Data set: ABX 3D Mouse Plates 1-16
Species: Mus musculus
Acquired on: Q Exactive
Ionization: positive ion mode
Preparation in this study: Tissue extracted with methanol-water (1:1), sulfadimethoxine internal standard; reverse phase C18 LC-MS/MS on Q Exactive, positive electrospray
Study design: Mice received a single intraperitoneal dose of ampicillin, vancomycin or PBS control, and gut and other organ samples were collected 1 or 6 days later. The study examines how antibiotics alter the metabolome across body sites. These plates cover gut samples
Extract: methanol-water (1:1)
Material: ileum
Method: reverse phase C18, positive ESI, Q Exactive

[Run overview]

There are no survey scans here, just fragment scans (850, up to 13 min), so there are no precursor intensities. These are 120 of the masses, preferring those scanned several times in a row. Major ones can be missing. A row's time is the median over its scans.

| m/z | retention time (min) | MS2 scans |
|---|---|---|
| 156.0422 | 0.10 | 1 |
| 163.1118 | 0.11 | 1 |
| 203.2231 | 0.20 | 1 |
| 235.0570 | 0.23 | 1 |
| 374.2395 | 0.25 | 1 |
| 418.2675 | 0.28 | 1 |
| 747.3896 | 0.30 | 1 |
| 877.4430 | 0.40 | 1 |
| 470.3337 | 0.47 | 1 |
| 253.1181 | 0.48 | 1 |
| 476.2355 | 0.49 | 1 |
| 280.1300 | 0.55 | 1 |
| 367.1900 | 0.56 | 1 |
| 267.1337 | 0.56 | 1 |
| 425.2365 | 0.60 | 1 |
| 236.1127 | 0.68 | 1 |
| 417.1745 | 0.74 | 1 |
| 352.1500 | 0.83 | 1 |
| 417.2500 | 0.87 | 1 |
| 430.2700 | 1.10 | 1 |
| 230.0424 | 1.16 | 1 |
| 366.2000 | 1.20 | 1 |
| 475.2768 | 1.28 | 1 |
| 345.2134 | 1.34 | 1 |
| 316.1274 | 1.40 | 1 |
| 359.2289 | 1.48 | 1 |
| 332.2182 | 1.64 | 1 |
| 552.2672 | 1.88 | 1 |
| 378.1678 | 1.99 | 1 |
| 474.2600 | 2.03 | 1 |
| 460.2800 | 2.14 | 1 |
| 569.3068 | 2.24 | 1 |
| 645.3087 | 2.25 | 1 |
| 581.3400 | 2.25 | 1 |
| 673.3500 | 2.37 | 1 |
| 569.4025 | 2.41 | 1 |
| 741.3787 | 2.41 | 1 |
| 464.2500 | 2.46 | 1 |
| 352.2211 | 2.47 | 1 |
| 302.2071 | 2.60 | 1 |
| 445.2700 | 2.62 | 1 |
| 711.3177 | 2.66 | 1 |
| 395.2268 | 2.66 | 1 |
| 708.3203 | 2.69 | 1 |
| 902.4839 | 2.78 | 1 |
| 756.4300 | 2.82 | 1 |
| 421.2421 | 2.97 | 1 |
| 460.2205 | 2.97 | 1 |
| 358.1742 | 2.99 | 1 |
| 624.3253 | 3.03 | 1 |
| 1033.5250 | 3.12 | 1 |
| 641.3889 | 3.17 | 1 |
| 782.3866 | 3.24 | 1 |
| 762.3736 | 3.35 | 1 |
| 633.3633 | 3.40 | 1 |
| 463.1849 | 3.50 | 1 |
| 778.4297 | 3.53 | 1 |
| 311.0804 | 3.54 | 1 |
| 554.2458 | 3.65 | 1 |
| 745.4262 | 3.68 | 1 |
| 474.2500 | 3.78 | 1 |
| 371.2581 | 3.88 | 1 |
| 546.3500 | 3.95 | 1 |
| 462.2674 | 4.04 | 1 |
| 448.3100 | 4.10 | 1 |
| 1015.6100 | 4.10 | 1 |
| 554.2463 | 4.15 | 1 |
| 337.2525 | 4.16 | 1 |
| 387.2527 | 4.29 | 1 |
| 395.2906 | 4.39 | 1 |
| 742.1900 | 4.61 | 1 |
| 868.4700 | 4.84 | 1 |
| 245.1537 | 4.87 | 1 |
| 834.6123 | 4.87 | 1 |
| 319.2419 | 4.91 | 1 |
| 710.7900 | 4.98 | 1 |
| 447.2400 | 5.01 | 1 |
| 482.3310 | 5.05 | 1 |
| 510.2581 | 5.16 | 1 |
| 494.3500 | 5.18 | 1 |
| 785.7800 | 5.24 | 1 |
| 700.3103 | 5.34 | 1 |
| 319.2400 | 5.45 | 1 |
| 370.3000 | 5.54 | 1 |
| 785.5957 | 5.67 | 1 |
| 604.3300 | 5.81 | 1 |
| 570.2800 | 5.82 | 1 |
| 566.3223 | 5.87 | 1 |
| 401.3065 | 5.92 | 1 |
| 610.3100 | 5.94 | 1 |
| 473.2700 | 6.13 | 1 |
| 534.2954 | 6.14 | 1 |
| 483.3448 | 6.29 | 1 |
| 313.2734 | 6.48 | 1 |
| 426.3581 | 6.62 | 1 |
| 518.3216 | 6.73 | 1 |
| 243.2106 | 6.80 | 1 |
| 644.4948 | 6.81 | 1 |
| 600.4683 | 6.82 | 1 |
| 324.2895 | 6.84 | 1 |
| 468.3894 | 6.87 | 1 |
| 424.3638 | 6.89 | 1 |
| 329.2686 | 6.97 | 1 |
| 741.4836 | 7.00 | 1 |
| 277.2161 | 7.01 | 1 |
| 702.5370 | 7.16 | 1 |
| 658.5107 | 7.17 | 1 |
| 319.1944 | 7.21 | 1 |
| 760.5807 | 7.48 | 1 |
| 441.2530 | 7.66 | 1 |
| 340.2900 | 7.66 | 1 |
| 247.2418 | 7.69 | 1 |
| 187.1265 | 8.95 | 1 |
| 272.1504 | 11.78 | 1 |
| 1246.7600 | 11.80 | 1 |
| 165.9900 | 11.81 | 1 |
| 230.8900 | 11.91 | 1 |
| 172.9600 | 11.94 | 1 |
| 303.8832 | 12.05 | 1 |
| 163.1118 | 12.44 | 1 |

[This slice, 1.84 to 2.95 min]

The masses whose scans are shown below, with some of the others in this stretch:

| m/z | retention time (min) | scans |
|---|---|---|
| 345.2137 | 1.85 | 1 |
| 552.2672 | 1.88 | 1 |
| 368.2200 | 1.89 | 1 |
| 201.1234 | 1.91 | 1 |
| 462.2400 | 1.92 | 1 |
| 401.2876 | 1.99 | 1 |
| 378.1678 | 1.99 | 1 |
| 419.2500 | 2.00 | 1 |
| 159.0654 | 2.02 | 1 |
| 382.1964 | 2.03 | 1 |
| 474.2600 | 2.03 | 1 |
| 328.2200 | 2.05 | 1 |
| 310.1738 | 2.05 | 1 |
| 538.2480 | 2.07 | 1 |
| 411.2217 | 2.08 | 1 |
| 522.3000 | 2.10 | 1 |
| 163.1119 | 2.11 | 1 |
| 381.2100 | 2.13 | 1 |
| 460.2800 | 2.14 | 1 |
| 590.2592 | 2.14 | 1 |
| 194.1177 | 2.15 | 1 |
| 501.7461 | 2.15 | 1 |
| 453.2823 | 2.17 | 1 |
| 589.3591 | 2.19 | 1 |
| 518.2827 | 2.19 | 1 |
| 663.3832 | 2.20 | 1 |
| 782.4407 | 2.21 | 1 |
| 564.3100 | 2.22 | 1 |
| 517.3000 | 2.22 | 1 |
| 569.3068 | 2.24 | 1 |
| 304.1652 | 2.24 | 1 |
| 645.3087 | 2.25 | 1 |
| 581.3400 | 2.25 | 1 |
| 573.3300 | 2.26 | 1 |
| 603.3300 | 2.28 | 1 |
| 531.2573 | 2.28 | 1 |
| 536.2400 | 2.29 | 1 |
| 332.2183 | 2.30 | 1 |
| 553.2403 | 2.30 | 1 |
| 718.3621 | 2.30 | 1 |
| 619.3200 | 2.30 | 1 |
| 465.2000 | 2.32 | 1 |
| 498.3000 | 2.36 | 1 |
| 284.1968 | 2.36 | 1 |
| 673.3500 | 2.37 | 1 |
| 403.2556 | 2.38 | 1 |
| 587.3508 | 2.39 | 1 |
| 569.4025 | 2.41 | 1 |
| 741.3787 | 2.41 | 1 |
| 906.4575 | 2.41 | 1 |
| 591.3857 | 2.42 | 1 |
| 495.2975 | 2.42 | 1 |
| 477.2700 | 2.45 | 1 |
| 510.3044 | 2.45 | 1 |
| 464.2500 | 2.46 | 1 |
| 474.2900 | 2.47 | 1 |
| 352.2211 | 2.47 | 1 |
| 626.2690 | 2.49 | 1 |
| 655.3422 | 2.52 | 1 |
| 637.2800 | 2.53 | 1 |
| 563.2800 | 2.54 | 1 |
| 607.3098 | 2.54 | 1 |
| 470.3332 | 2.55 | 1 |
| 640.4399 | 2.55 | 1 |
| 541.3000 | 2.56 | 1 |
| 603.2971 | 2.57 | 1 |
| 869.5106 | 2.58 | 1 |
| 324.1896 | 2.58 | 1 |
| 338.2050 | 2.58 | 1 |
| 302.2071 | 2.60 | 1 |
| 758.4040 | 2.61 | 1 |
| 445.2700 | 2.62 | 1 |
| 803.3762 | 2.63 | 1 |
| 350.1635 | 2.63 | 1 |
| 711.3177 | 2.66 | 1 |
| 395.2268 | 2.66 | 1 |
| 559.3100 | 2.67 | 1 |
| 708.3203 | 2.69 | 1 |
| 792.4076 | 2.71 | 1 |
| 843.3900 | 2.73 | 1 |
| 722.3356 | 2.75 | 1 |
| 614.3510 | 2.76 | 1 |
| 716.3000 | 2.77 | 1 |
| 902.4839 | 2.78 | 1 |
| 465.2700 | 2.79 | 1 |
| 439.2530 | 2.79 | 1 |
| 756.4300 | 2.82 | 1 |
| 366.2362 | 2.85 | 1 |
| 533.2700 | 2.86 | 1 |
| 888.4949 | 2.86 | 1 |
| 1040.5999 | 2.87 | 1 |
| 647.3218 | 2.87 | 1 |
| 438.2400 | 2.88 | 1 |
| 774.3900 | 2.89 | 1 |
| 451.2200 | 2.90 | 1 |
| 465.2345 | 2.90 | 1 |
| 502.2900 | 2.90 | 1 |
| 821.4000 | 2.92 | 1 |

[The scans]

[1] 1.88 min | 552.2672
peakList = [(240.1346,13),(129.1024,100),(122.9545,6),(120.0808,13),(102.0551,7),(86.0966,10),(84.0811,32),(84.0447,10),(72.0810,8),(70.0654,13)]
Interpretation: Small ions: 120.0808 C8H10N+, 102.0551 C4H8NO2+, 86.0966 C5H12N+, 84.0811 C5H10N+, 84.0447 C4H6NO+, 72.0810 C4H10N+, 70.0654 C4H8N+.

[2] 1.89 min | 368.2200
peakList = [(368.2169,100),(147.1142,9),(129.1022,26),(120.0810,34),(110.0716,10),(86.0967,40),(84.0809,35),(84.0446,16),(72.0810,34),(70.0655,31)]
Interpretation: Small ions: 120.0810 C8H10N+, 110.0716 C5H8N3+, 86.0967 C5H12N+, 84.0809 C5H10N+, 84.0446 C4H6NO+, 72.0810 C4H10N+, 70.0655 C4H8N+.

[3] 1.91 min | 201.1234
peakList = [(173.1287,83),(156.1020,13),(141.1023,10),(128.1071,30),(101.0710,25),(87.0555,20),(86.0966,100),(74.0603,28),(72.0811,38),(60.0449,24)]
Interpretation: C9H17N2O3+; most likely C9H16N2O3 as [M+H]+. No structure assigned. Confidence 0.86. Likely class: Carboxylic acids and derivatives.
Peak formulas, by exact mass:
- 173.1287 C8H17N2O2+ loss of CO
- 156.1020 C8H14NO2+ loss of CH3NO
- 141.1023 C7H13N2O+ loss of C2H4O2
- 128.1071 C7H14NO+ loss of C2H3NO2
- 101.0710 C4H9N2O+
- 87.0555 C3H7N2O+
- 86.0966 C5H12N+
- 74.0603 C3H8NO+
- 72.0811 C4H10N+
- 60.0449 C2H6NO+
Candidates for C9H16N2O3 [M+H]+, with the chance of each:
- Cyclo-(Ile-Ser), CCC(C)C1NC(=O)C(CO)NC1=O, p=29%
- CC(C)CC1N=C(O)C(CO)N=C1O, p=19%
- not listed, p=52%

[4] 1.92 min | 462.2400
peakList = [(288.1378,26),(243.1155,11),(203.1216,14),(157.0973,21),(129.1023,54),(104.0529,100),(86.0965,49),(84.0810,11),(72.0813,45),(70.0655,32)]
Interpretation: Ion formula probably C19H36N5O6S+. Confidence 0.53.
Peak formulas, by exact mass:
- 288.1378 C12H22N3O3S+
- 203.1216 C9H19N2OS+
- 157.0973 C7H13N2O2+
- 104.0529 C4H10NS+
- 86.0965 C5H12N+
- 84.0810 C5H10N+
- 72.0813 C4H10N+
- 70.0655 C4H8N+

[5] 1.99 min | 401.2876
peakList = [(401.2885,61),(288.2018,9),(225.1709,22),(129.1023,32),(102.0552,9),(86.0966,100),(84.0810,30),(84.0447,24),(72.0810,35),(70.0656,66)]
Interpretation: [M+H]+ of C18H36N6O4; a weak lead is Arg-Ile-Leu, CCC(C)C(NC(=O)C(N)CCCN=C(N)N)C(=O)NC(CC(C)C)C(=O)O or something close to it. Confidence 0.50.
Peak formulas, by exact mass:
- 401.2885 C18H37N6O4+ (precursor)
- 225.1709 C11H21N4O+
- 102.0552 C4H8NO2+
- 86.0966 C5H12N+
- 84.0810 C5H10N+
- 84.0447 C4H6NO+
- 72.0810 C4H10N+
- 70.0656 C4H8N+

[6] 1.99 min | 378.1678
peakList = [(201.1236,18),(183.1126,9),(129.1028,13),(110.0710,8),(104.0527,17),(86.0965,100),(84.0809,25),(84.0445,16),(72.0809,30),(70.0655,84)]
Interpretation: C15H28N3O6S+; most likely C15H27N3O6S as [M+H]+. No structure assigned. Confidence 0.98. Likely class: Polypeptides.
Peak formulas, by exact mass:
- 201.1236 C9H17N2O3+
- 183.1126 C9H15N2O2+
- 110.0710 C5H8N3+
- 104.0527 C4H10NS+
- 86.0965 C5H12N+
- 84.0809 C5H10N+
- 84.0445 C4H6NO+
- 72.0809 C4H10N+
- 70.0655 C4H8N+
Candidates for C15H27N3O6S [M+H]+, with the chance of each:
- Ile-Asp-Met, CCC(C)C(N)C(=O)NC(CC(=O)O)C(=O)NC(CCSC)C(=O)O, p=7%
- Leu-Asp-Met, CSCCC(NC(=O)C(CC(=O)O)NC(=O)C(N)CC(C)C)C(=O)O, p=4%
- not listed, p=89%

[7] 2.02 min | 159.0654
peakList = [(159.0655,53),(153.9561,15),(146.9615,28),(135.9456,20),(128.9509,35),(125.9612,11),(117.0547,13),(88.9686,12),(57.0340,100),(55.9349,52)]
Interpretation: Ion formula probably C7H11O4+.

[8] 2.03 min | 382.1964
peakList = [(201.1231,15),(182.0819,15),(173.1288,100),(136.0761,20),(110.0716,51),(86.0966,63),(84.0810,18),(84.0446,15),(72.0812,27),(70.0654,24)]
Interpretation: C18H28N3O6+; most likely C18H27N3O6 as [M+H]+. No structure assigned. Confidence 0.98. Likely class: Polypeptides.
Peak formulas, by exact mass:
- 201.1231 C9H17N2O3+
- 182.0819 C9H12NO3+
- 173.1288 C8H17N2O2+
- 136.0761 C8H10NO+
- 110.0716 C5H8N3+
- 86.0966 C5H12N+
- 84.0810 C5H10N+
- 84.0446 C4H6NO+
- 72.0812 C4H10N+
- 70.0654 C4H8N+

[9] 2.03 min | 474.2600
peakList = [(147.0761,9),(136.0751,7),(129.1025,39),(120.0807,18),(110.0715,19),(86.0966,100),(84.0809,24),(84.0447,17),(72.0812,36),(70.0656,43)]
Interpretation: Tentative formulas, best first: C25H36N3O6+, score 0.44. Small ions: 147.0761 C5H11N2O3+, 120.0807 C8H10N+, 110.0715 C5H8N3+, 86.0966 C5H12N+, 84.0809 C5H10N+, 84.0447 C4H6NO+, 72.0812 C4H10N+, 70.0656 C4H8N+.

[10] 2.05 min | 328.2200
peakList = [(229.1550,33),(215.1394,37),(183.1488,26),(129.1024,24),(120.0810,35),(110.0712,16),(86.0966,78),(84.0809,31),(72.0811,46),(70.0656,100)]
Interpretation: Small ions: 120.0810 C8H10N+, 110.0712 C5H8N3+, 86.0966 C5H12N+, 84.0809 C5H10N+, 72.0811 C4H10N+, 70.0656 C4H8N+.

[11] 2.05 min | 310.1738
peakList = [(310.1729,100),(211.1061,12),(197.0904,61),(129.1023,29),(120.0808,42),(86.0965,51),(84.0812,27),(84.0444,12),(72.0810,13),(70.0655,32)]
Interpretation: C13H25N3NaO4+; most likely C13H25N3O4 as [M+Na]+. No structure assigned. Confidence 0.87.
Peak formulas, by exact mass:
- 310.1729 C13H25N3NaO4+ (precursor)
- 211.1061 C8H16N2NaO3+ loss of C5H9NO
- 197.0904 C7H14N2NaO3+
- 120.0808 C8H10N+
- 86.0965 C5H12N+
- 84.0812 C5H10N+
- 84.0444 C4H6NO+
- 72.0810 C4H10N+
- 70.0655 C4H8N+
Candidates for C13H25N3O4 [M+Na]+, with the chance of each:
- Ile-Gly-Val, CCC(C)C(N)C(=O)NCC(=O)NC(C(=O)O)C(C)C, p=12%
- not listed, p=88%

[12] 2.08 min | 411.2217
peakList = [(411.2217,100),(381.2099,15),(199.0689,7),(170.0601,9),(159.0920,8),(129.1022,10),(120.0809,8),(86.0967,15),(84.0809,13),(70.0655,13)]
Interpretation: Tentative formulas, best first: C23H31N4OS+, score 0.24. Small ions: 159.0920 C10H11N2+, 120.0809 C8H10N+, 86.0967 C5H12N+, 84.0809 C5H10N+, 70.0655 C4H8N+.

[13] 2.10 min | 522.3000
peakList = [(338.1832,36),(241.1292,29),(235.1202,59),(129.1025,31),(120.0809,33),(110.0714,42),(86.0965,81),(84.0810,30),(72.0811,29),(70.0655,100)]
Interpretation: Tentative formulas, best first: C27H44N3O5S+, score 0.10. Small ions: 120.0809 C8H10N+, 110.0714 C5H8N3+, 86.0965 C5H12N+, 84.0810 C5H10N+, 72.0811 C4H10N+, 70.0655 C4H8N+.

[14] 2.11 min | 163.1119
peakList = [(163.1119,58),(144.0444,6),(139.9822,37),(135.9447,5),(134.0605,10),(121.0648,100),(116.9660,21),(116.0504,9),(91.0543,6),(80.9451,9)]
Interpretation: C11H15O+; most likely C11H14O as [M+H]+. No structure assigned. Confidence 0.88.
Peak formulas, by exact mass:
- 163.1119 C11H15O+ (precursor)
- 121.0648 C8H9O+ loss of C3H6
- 91.0543 C7H7+ loss of C4H8O
Candidates for C11H14O [M+H]+, with the chance of each:
- 4'-Isopropylacetophenone, CC(=O)c1ccc(C(C)C)cc1, p=44%
- not listed, p=56%

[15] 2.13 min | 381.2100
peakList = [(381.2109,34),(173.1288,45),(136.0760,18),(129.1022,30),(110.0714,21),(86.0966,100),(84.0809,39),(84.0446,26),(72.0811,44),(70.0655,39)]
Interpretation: Ion formula probably C16H30N4NaO5+. This ion alone may not settle the call. Confidence 0.68.
Peak formulas, by exact mass:
- 381.2109 C16H30N4NaO5+ (precursor)
- 173.1288 C8H17N2O2+
- 136.0760 C8H10NO+
- 110.0714 C5H8N3+
- 86.0966 C5H12N+
- 84.0809 C5H10N+
- 84.0446 C4H6NO+
- 72.0811 C4H10N+
- 70.0655 C4H8N+

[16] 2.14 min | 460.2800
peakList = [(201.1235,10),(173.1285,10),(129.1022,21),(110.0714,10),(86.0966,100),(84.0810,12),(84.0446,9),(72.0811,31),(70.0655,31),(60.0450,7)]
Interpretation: Tentative formulas, best first: C25H38N3O5+, score 0.44. Small ions: 110.0714 C5H8N3+, 86.0966 C5H12N+, 84.0810 C5H10N+, 84.0446 C4H6NO+, 72.0811 C4H10N+, 70.0655 C4H8N+, 60.0450 C2H6NO+.

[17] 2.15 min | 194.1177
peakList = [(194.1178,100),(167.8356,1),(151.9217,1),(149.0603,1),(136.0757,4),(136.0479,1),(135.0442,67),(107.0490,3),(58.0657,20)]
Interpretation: [M]+ of C11H16NO2; best candidate, uncertain: (4-carboxyphenyl)methyl-trimethylazanium, C[N+](C)(C)Cc1ccc(C(=O)O)cc1. Confidence 0.58.
Peak formulas, by exact mass:
- 194.1178 C11H16NO2+ (precursor)
- 136.0757 C8H10NO+ loss of C3H6O
- 135.0442 C8H7O2+ loss of C3H9N
- 107.0490 C7H7O+ loss of C4H9NO
- 58.0657 C3H8N+
Candidates for C11H16NO2 [M]+, with the chance of each:
- (4-carboxyphenyl)methyl-trimethylazanium, C[N+](C)(C)Cc1ccc(C(=O)O)cc1, p=58%
- (3-carboxyphenyl)methyl-trimethylazanium, C[N+](C)(C)Cc1cccc(C(=O)O)c1, p=6%
- not listed, p=36%

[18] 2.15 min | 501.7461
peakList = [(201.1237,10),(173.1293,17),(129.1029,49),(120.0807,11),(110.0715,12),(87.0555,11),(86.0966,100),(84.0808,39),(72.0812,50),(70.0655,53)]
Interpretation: Small ions: 120.0807 C8H10N+, 110.0715 C5H8N3+, 87.0555 C3H7N2O+, 86.0966 C5H12N+, 84.0808 C5H10N+, 72.0812 C4H10N+, 70.0655 C4H8N+.

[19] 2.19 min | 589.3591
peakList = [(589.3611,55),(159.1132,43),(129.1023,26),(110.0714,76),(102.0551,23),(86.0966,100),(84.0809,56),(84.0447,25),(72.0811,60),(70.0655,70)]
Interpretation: Tentative formulas, best first: C31H49N4O7+, score 0.19. Small ions: 159.1132 C7H15N2O2+, 110.0714 C5H8N3+, 102.0551 C4H8NO2+, 86.0966 C5H12N+, 84.0809 C5H10N+, 84.0447 C4H6NO+, 72.0811 C4H10N+, 70.0655 C4H8N+.

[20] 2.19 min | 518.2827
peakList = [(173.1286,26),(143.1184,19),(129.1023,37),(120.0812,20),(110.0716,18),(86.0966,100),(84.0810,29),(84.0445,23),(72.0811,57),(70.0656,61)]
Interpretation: C22H40N5O9+; most likely C22H39N5O9 as [M+H]+. No structure assigned. This scan alone may not settle the call. Confidence 0.74.
Peak formulas, by exact mass:
- 173.1286 C8H17N2O2+
- 143.1184 C7H15N2O+
- 120.0812 C8H10N+
- 110.0716 C5H8N3+
- 86.0966 C5H12N+
- 84.0810 C5H10N+
- 84.0445 C4H6NO+
- 72.0811 C4H10N+
- 70.0656 C4H8N+

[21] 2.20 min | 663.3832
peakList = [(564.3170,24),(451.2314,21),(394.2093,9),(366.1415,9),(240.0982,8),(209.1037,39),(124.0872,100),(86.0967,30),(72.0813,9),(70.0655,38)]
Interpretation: Small ions: 124.0872 C6H10N3+, 86.0967 C5H12N+, 72.0813 C4H10N+, 70.0655 C4H8N+.

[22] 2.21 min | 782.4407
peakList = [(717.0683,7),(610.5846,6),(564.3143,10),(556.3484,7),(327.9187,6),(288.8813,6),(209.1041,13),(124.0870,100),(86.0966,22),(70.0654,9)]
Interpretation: Ion formula probably C35H60N9O11+. This scan alone may not settle the call. Confidence 0.76.
Peak formulas, by exact mass:
- 209.1041 C9H13N4O2+
- 124.0870 C6H10N3+
- 86.0966 C5H12N+
- 70.0654 C4H8N+

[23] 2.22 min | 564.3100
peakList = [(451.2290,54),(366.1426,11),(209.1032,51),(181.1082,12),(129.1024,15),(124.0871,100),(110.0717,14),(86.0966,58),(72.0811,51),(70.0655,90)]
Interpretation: Small ions: 124.0871 C6H10N3+, 86.0966 C5H12N+, 72.0811 C4H10N+, 70.0655 C4H8N+.

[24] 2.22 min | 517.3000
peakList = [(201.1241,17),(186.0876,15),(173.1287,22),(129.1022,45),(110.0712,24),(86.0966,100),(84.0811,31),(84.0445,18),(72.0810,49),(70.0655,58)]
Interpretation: Ion formula probably C22H41N6O8+. This scan alone may not settle the call. Confidence 0.73.
Peak formulas, by exact mass:
- 201.1241 C9H17N2O3+
- 186.0876 C7H12N3O3+
- 173.1287 C8H17N2O2+
- 110.0712 C5H8N3+
- 86.0966 C5H12N+
- 84.0811 C5H10N+
- 84.0445 C4H6NO+
- 72.0810 C4H10N+
- 70.0655 C4H8N+

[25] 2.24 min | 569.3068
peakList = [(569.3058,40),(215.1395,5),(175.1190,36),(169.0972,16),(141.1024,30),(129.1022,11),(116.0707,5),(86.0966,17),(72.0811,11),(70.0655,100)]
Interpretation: C24H41N8O8+; most likely C24H40N8O8 as [M+H]+. No structure assigned. This scan alone may not settle the call. Confidence 0.78.
Peak formulas, by exact mass:
- 569.3058 C24H41N8O8+ (precursor)
- 215.1395 C10H19N2O3+
- 175.1190 C6H15N4O2+
- 169.0972 C8H13N2O2+
- 141.1024 C7H13N2O+
- 116.0707 C5H10NO2+
- 86.0966 C5H12N+
- 72.0811 C4H10N+
- 70.0655 C4H8N+
Candidates for C24H40N8O8 [M+H]+, with the chance of each:
- CC(N)C(=O)N1CCCC1C(=O)N1CCCC1C(=O)NC(CCC(=O)O)C(=O)NC(CCCNC(=N)N)C(=O)O (in silico), p=12%
- not listed, p=88%

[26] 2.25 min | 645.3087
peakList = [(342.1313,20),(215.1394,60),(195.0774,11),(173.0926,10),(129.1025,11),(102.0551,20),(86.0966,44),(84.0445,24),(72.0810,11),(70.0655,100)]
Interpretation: C27H45N6O12+; most likely C27H44N6O12 as [M+H]+. No structure assigned. Confidence 0.88. Likely class: Polypeptides.
Peak formulas, by exact mass:
- 215.1394 C10H19N2O3+
- 195.0774 C9H11N2O3+
- 173.0926 C7H13N2O3+
- 102.0551 C4H8NO2+
- 86.0966 C5H12N+
- 84.0445 C4H6NO+
- 72.0810 C4H10N+
- 70.0655 C4H8N+

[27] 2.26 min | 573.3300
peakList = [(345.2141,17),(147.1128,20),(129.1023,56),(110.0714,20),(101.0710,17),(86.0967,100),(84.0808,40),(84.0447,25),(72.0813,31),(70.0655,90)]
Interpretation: Small ions: 147.1128 C6H15N2O2+, 110.0714 C5H8N3+, 101.0710 C4H9N2O+, 86.0967 C5H12N+, 84.0808 C5H10N+, 84.0447 C4H6NO+, 72.0813 C4H10N+, 70.0655 C4H8N+.

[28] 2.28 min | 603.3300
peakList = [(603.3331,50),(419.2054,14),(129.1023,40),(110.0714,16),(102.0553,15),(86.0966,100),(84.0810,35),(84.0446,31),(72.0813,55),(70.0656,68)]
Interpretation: Small ions: 110.0714 C5H8N3+, 102.0553 C4H8NO2+, 86.0966 C5H12N+, 84.0810 C5H10N+, 84.0446 C4H6NO+, 72.0813 C4H10N+, 70.0656 C4H8N+.

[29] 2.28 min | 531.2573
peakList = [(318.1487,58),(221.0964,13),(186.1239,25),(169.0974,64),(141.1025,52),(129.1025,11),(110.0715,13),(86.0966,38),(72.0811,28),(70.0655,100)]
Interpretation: Ion formula probably C22H39N6O7S+. Confidence 0.70.
Peak formulas, by exact mass:
- 186.1239 C8H16N3O2+
- 169.0974 C8H13N2O2+
- 141.1025 C7H13N2O+
- 110.0715 C5H8N3+
- 86.0966 C5H12N+
- 72.0811 C4H10N+
- 70.0655 C4H8N+
Candidates for C22H38N6O7S [M+H]+, with the chance of each:
- CSCCC(NC(=O)C(C)NC(=O)C1CCCN1C(=O)C(NC(=O)C(N)CC(N)=O)C(C)C)C(=O)O (in silico), p=17%
- not listed, p=83%

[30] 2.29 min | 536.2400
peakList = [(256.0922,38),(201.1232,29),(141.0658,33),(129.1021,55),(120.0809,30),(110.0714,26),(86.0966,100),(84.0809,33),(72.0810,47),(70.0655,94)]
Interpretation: C21H38N5O9S+; most likely C21H37N5O9S as [M+H]+. No structure assigned. Confidence 0.80.
Peak formulas, by exact mass:
- 201.1232 C9H17N2O3+
- 141.0658 C6H9N2O2+
- 120.0809 C8H10N+
- 110.0714 C5H8N3+
- 86.0966 C5H12N+
- 84.0809 C5H10N+
- 72.0810 C4H10N+
- 70.0655 C4H8N+
Candidates for C21H37N5O9S [M+H]+, with the chance of each:
- CCC(C)C(NC(=O)C(CC(=O)O)NC(=O)C(NC(=O)CN)C(C)O)C(=O)NC(CCSC)C(=O)O (in silico), p=16%
- not listed, p=84%

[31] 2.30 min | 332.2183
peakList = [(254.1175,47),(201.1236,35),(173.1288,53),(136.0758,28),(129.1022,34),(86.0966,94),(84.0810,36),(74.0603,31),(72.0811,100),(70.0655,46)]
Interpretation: C15H30N3O5+; most likely C15H29N3O5 as [M+H]+. No structure assigned. Confidence 1.00.
Peak formulas, by exact mass:
- 201.1236 C9H17N2O3+
- 173.1288 C8H17N2O2+
- 136.0758 C8H10NO+
- 86.0966 C5H12N+
- 84.0810 C5H10N+
- 74.0603 C3H8NO+
- 72.0811 C4H10N+
- 70.0655 C4H8N+
Candidates for C15H29N3O5 [M+H]+, with the chance of each:
- Val-Thr-Ile, CCC(C)C(NC(=O)C(NC(=O)C(N)C(C)C)C(C)O)C(=O)O, p=10%
- not listed, p=90%

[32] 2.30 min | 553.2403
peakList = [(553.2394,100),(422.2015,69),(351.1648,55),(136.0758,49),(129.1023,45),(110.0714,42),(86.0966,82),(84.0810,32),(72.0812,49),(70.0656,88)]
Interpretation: Tentative formulas, best first: C26H37N2O11+, score 0.22. Small ions: 136.0758 C8H10NO+, 110.0714 C5H8N3+, 86.0966 C5H12N+, 84.0810 C5H10N+, 72.0812 C4H10N+, 70.0656 C4H8N+.

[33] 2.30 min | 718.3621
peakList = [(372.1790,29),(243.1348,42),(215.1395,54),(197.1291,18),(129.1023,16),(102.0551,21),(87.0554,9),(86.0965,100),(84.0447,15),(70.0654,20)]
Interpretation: Ion formula probably C30H52N7O13+. Confidence 0.65.
Peak formulas, by exact mass:
- 372.1790 C17H22N7O3+
- 215.1395 C10H19N2O3+
- 197.1291 C10H17N2O2+
- 102.0551 C4H8NO2+
- 87.0554 C3H7N2O+
- 86.0965 C5H12N+
- 84.0447 C4H6NO+
- 70.0654 C4H8N+

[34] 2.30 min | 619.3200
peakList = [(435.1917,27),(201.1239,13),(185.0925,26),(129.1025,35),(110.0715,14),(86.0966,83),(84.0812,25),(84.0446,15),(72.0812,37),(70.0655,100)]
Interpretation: C25H47N8O8S+; most likely C25H46N8O8S as [M+H]+. No structure assigned. This scan alone may not settle the call. Confidence 0.76.
Peak formulas, by exact mass:
- 435.1917 C17H31N4O7S+
- 201.1239 C9H17N2O3+
- 110.0715 C5H8N3+
- 86.0966 C5H12N+
- 84.0812 C5H10N+
- 84.0446 C4H6NO+
- 72.0812 C4H10N+
- 70.0655 C4H8N+

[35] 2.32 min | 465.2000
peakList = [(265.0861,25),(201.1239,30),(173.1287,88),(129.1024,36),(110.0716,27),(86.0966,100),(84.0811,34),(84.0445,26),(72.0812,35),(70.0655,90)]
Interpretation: C24H30N2NaO6+; most likely C24H30N2O6 as [M+Na]+. No structure assigned. Confidence 0.79. Likely class: Cinnamic acids and derivatives. This ion alone may not settle the call.
Peak formulas, by exact mass:
- 265.0861 C17H13O3+
- 201.1239 C9H17N2O3+
- 173.1287 C8H17N2O2+
- 86.0966 C5H12N+
- 84.0811 C5H10N+
- 84.0445 C4H6NO+
- 72.0812 C4H10N+
- 70.0655 C4H8N+

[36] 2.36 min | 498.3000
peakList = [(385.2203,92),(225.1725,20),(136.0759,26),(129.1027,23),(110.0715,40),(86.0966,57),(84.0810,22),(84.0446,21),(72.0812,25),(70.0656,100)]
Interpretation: Tentative formulas, best first: C25H44N3O5S+, score 0.36. Small ions: 136.0759 C8H10NO+, 110.0715 C5H8N3+, 86.0966 C5H12N+, 84.0810 C5H10N+, 84.0446 C4H6NO+, 72.0812 C4H10N+, 70.0656 C4H8N+.

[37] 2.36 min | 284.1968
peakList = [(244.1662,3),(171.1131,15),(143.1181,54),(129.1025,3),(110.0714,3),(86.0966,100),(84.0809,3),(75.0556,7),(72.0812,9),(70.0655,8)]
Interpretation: Ion formula probably C14H26N3O3+. This ion alone may not settle the call. Confidence 0.79.
Peak formulas, by exact mass:
- 171.1131 C8H15N2O2+
- 143.1181 C7H15N2O+
- 86.0966 C5H12N+
- 75.0556 C2H7N2O+
- 72.0812 C4H10N+
- 70.0655 C4H8N+

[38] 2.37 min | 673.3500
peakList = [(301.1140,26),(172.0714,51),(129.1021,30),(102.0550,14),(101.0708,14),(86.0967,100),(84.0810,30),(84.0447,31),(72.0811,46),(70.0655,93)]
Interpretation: Ion formula probably C28H49N8O11+. This scan alone may not settle the call. Confidence 0.63.
Peak formulas, by exact mass:
- 172.0714 C6H10N3O3+
- 102.0550 C4H8NO2+
- 101.0708 C4H9N2O+
- 86.0967 C5H12N+
- 84.0810 C5H10N+
- 84.0447 C4H6NO+
- 72.0811 C4H10N+
- 70.0655 C4H8N+

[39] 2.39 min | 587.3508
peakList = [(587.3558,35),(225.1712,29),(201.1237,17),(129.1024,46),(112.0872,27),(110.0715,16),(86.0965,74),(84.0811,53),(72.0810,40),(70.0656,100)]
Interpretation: C25H47N8O8+; most likely C25H46N8O8 as [M+H]+. No structure assigned. Confidence 0.85.
Peak formulas, by exact mass:
- 587.3558 C25H47N8O8+ (precursor)
- 225.1712 C11H21N4O+
- 201.1237 C9H17N2O3+
- 112.0872 C5H10N3+
- 110.0715 C5H8N3+
- 86.0965 C5H12N+
- 84.0811 C5H10N+
- 72.0810 C4H10N+
- 70.0656 C4H8N+

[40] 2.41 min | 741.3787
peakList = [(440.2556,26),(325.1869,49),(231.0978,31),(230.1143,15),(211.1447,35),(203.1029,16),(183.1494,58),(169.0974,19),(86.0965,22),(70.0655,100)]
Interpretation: C32H53N8O12+; most likely C32H52N8O12 as [M+H]+. No structure assigned. Confidence 0.71.
Peak formulas, by exact mass:
- 440.2556 C25H34N3O4+
- 231.0978 C9H15N2O5+
- 211.1447 C11H19N2O2+
- 203.1029 C8H15N2O4+
- 183.1494 C10H19N2O+
- 169.0974 C8H13N2O2+
- 86.0965 C5H12N+
- 70.0655 C4H8N+
Candidates for C32H52N8O12 [M+H]+, with the chance of each:
- CC(C)CC(NC(=O)C1CCCN1C(=O)C(C)NC(=O)C(CCC(=O)O)NC(=O)C(N)C(C)O)C(=O)NC(CC(N)=O)C(=O)N1CCCC1C(=O)O (in silico), p=12%
- not listed, p=88%

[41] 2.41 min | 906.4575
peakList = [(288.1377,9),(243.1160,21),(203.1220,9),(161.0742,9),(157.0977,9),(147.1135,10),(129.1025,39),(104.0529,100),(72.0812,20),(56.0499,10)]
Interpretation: Small ions: 157.0977 C7H13N2O2+, 72.0812 C4H10N+, 56.0499 C3H6N+.

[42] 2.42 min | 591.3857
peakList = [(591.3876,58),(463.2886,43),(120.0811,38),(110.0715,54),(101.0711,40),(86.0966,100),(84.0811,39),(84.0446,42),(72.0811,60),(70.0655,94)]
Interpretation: C28H52N6NaO6+; most likely C28H52N6O6 as [M+Na]+. No structure assigned. Confidence 0.89. Likely class: Polypeptides. This ion alone may not settle the call.
Peak formulas, by exact mass:
- 591.3876 C28H52N6NaO6+ (precursor)
- 463.2886 C22H40N4NaO5+
- 120.0811 C8H10N+
- 110.0715 C5H8N3+
- 101.0711 C4H9N2O+
- 86.0966 C5H12N+
- 84.0811 C5H10N+
- 84.0446 C4H6NO+
- 72.0811 C4H10N+
- 70.0655 C4H8N+

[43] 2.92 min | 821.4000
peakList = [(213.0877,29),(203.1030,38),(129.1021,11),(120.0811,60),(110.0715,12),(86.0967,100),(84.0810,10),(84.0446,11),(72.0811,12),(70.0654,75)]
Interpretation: C37H57N8O13+; most likely C37H56N8O13 as [M+H]+. No structure assigned. Confidence 0.81. Likely class: Polypeptides.
Peak formulas, by exact mass:
- 203.1030 C8H15N2O4+
- 120.0811 C8H10N+
- 110.0715 C5H8N3+
- 86.0967 C5H12N+
- 84.0810 C5H10N+
- 84.0446 C4H6NO+
- 72.0811 C4H10N+
- 70.0654 C4H8N+
Candidates for C37H56N8O13 [M+H]+, with the chance of each:
- CC(C)CC(NC(=O)C(NC(=O)C(N)CCC(=O)O)C(C)O)C(=O)NC(Cc1ccccc1)C(=O)NC(CCC(N)=O)C(=O)N1CCCC1C(=O)NC(CO)C(=O)O (in silico), p=10%
- not listed, p=90%

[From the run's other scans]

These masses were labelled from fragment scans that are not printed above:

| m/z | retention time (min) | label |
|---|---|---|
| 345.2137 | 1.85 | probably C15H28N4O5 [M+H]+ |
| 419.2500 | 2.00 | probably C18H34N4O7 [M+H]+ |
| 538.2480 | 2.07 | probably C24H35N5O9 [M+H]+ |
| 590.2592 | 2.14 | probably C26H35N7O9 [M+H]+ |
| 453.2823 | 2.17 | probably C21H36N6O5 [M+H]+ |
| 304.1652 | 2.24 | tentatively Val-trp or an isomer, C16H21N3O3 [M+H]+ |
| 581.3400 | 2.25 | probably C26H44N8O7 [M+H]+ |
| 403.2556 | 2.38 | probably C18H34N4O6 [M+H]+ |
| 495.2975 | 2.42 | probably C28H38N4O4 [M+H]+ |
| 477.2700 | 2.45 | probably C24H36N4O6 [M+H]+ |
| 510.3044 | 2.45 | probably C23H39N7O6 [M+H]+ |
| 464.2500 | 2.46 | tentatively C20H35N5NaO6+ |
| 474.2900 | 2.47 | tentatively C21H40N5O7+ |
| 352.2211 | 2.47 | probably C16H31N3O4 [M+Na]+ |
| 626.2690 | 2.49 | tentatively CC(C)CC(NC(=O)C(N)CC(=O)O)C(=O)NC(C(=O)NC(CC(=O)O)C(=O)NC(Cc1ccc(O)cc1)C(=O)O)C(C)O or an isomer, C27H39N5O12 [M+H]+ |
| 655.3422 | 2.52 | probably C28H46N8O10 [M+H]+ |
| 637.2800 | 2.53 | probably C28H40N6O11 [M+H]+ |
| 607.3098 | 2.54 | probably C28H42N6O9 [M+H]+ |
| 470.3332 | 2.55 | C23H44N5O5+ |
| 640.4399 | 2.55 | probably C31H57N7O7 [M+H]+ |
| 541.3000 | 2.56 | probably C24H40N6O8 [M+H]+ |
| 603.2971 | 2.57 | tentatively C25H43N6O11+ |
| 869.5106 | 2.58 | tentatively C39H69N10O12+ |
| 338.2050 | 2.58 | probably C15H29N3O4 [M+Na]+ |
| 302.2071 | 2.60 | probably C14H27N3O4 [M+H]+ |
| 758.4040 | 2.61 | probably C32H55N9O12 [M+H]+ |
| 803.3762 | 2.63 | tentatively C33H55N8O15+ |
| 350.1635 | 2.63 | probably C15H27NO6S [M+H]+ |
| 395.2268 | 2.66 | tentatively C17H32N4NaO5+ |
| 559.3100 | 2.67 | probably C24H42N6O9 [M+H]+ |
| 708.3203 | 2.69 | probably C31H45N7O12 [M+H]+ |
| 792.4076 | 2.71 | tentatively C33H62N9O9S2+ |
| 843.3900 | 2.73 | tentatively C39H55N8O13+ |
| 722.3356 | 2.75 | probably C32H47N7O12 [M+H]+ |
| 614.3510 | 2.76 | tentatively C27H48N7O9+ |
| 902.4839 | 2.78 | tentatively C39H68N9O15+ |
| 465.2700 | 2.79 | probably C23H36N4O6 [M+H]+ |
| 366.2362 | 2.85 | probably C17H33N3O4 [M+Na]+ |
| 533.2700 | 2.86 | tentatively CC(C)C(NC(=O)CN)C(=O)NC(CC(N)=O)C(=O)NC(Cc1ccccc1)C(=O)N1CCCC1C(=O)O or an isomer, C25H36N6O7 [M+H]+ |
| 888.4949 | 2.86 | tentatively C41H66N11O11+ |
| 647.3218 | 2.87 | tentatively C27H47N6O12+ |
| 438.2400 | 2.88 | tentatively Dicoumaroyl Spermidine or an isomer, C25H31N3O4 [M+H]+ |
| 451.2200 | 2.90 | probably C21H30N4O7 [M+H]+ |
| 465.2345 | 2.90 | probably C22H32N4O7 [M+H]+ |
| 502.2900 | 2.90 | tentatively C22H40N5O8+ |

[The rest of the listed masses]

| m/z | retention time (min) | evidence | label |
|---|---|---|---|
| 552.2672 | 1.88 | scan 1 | unknown |
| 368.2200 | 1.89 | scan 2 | unknown |
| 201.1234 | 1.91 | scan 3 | probably C9H16N2O3 [M+H]+ |
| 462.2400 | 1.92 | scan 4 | tentatively C19H36N5O6S+ |
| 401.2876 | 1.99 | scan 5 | tentatively Arg-Ile-Leu or an isomer, C18H36N6O4 [M+H]+ |
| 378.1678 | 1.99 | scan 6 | probably C15H27N3O6S [M+H]+ |
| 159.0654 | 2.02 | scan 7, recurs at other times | tentatively C7H11O4+ (perhaps background, or a peak's tail) |
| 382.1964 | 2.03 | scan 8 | probably C18H27N3O6 [M+H]+ |
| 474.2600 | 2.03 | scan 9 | unknown |
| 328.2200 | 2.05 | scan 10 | unknown |
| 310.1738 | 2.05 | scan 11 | probably C13H25N3O4 [M+Na]+ |
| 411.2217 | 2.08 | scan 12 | unknown |
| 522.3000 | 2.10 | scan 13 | unknown |
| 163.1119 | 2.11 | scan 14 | probably C11H14O [M+H]+ |
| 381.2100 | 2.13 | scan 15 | tentatively C16H30N4NaO5+ |
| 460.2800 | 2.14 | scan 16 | unknown |
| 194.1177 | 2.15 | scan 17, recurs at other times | tentatively (4-carboxyphenyl)methyl-trimethylazanium, C11H16NO2 [M]+, usually a lab contaminant (perhaps background, or a peak's tail) |
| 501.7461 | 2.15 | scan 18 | unknown |
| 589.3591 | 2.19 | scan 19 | unknown |
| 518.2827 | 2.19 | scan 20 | probably C22H39N5O9 [M+H]+ |
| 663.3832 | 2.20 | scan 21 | unknown |
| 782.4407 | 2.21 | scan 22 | tentatively C35H60N9O11+ |
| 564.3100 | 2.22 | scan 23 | unknown |
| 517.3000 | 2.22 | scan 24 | tentatively C22H41N6O8+ |
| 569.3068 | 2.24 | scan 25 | probably C24H40N8O8 [M+H]+ |
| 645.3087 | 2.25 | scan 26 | probably C27H44N6O12 [M+H]+ |
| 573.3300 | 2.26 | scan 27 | unknown |
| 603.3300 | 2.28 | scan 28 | unknown |
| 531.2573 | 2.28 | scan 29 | tentatively C22H39N6O7S+ |
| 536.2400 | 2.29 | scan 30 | probably C21H37N5O9S [M+H]+ |
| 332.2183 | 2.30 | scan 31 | probably C15H29N3O5 [M+H]+ |
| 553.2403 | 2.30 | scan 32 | unknown |
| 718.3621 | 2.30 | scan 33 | tentatively C30H52N7O13+ |
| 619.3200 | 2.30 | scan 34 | probably C25H46N8O8S [M+H]+ |
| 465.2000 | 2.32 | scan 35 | probably C24H30N2O6 [M+Na]+ |
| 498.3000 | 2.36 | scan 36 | unknown |
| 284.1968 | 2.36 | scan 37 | tentatively C14H26N3O3+ |
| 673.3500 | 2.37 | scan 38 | tentatively C28H49N8O11+ |
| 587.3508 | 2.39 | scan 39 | probably C25H46N8O8 [M+H]+ |
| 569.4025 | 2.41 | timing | probably [M+H]+ of the molecule that gives 591.3857 (C28H52N6O6) |
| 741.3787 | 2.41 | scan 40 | probably C32H52N8O12 [M+H]+ |
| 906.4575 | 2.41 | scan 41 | unknown |
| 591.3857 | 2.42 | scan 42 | probably C28H52N6O6 [M+Na]+ |
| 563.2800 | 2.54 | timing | probably [M+Na]+ of the molecule that gives 541.3000 (C24H40N6O8) |
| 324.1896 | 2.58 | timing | probably [M+Na]+ of the molecule that gives 302.2071 (C14H27N3O4) |
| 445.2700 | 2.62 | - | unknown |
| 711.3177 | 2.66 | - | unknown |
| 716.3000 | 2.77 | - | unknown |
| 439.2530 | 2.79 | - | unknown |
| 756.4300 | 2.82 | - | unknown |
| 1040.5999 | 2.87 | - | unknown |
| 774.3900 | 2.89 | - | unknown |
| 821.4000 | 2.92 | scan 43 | probably C37H56N8O13 [M+H]+ |

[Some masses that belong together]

- At 2.42 min, 2 masses probably come from one molecule, C28H52N6O6: 591.3857 [M+Na]+ and 569.4025 [M+H]+.
- At 2.56 min, 2 masses probably come from one molecule, C24H40N6O8: 541.3000 [M+H]+ and 563.2800 [M+Na]+.
- At 2.60 min, 2 masses probably come from one molecule, C14H27N3O4: 302.2071 [M+H]+ and 324.1896 [M+Na]+.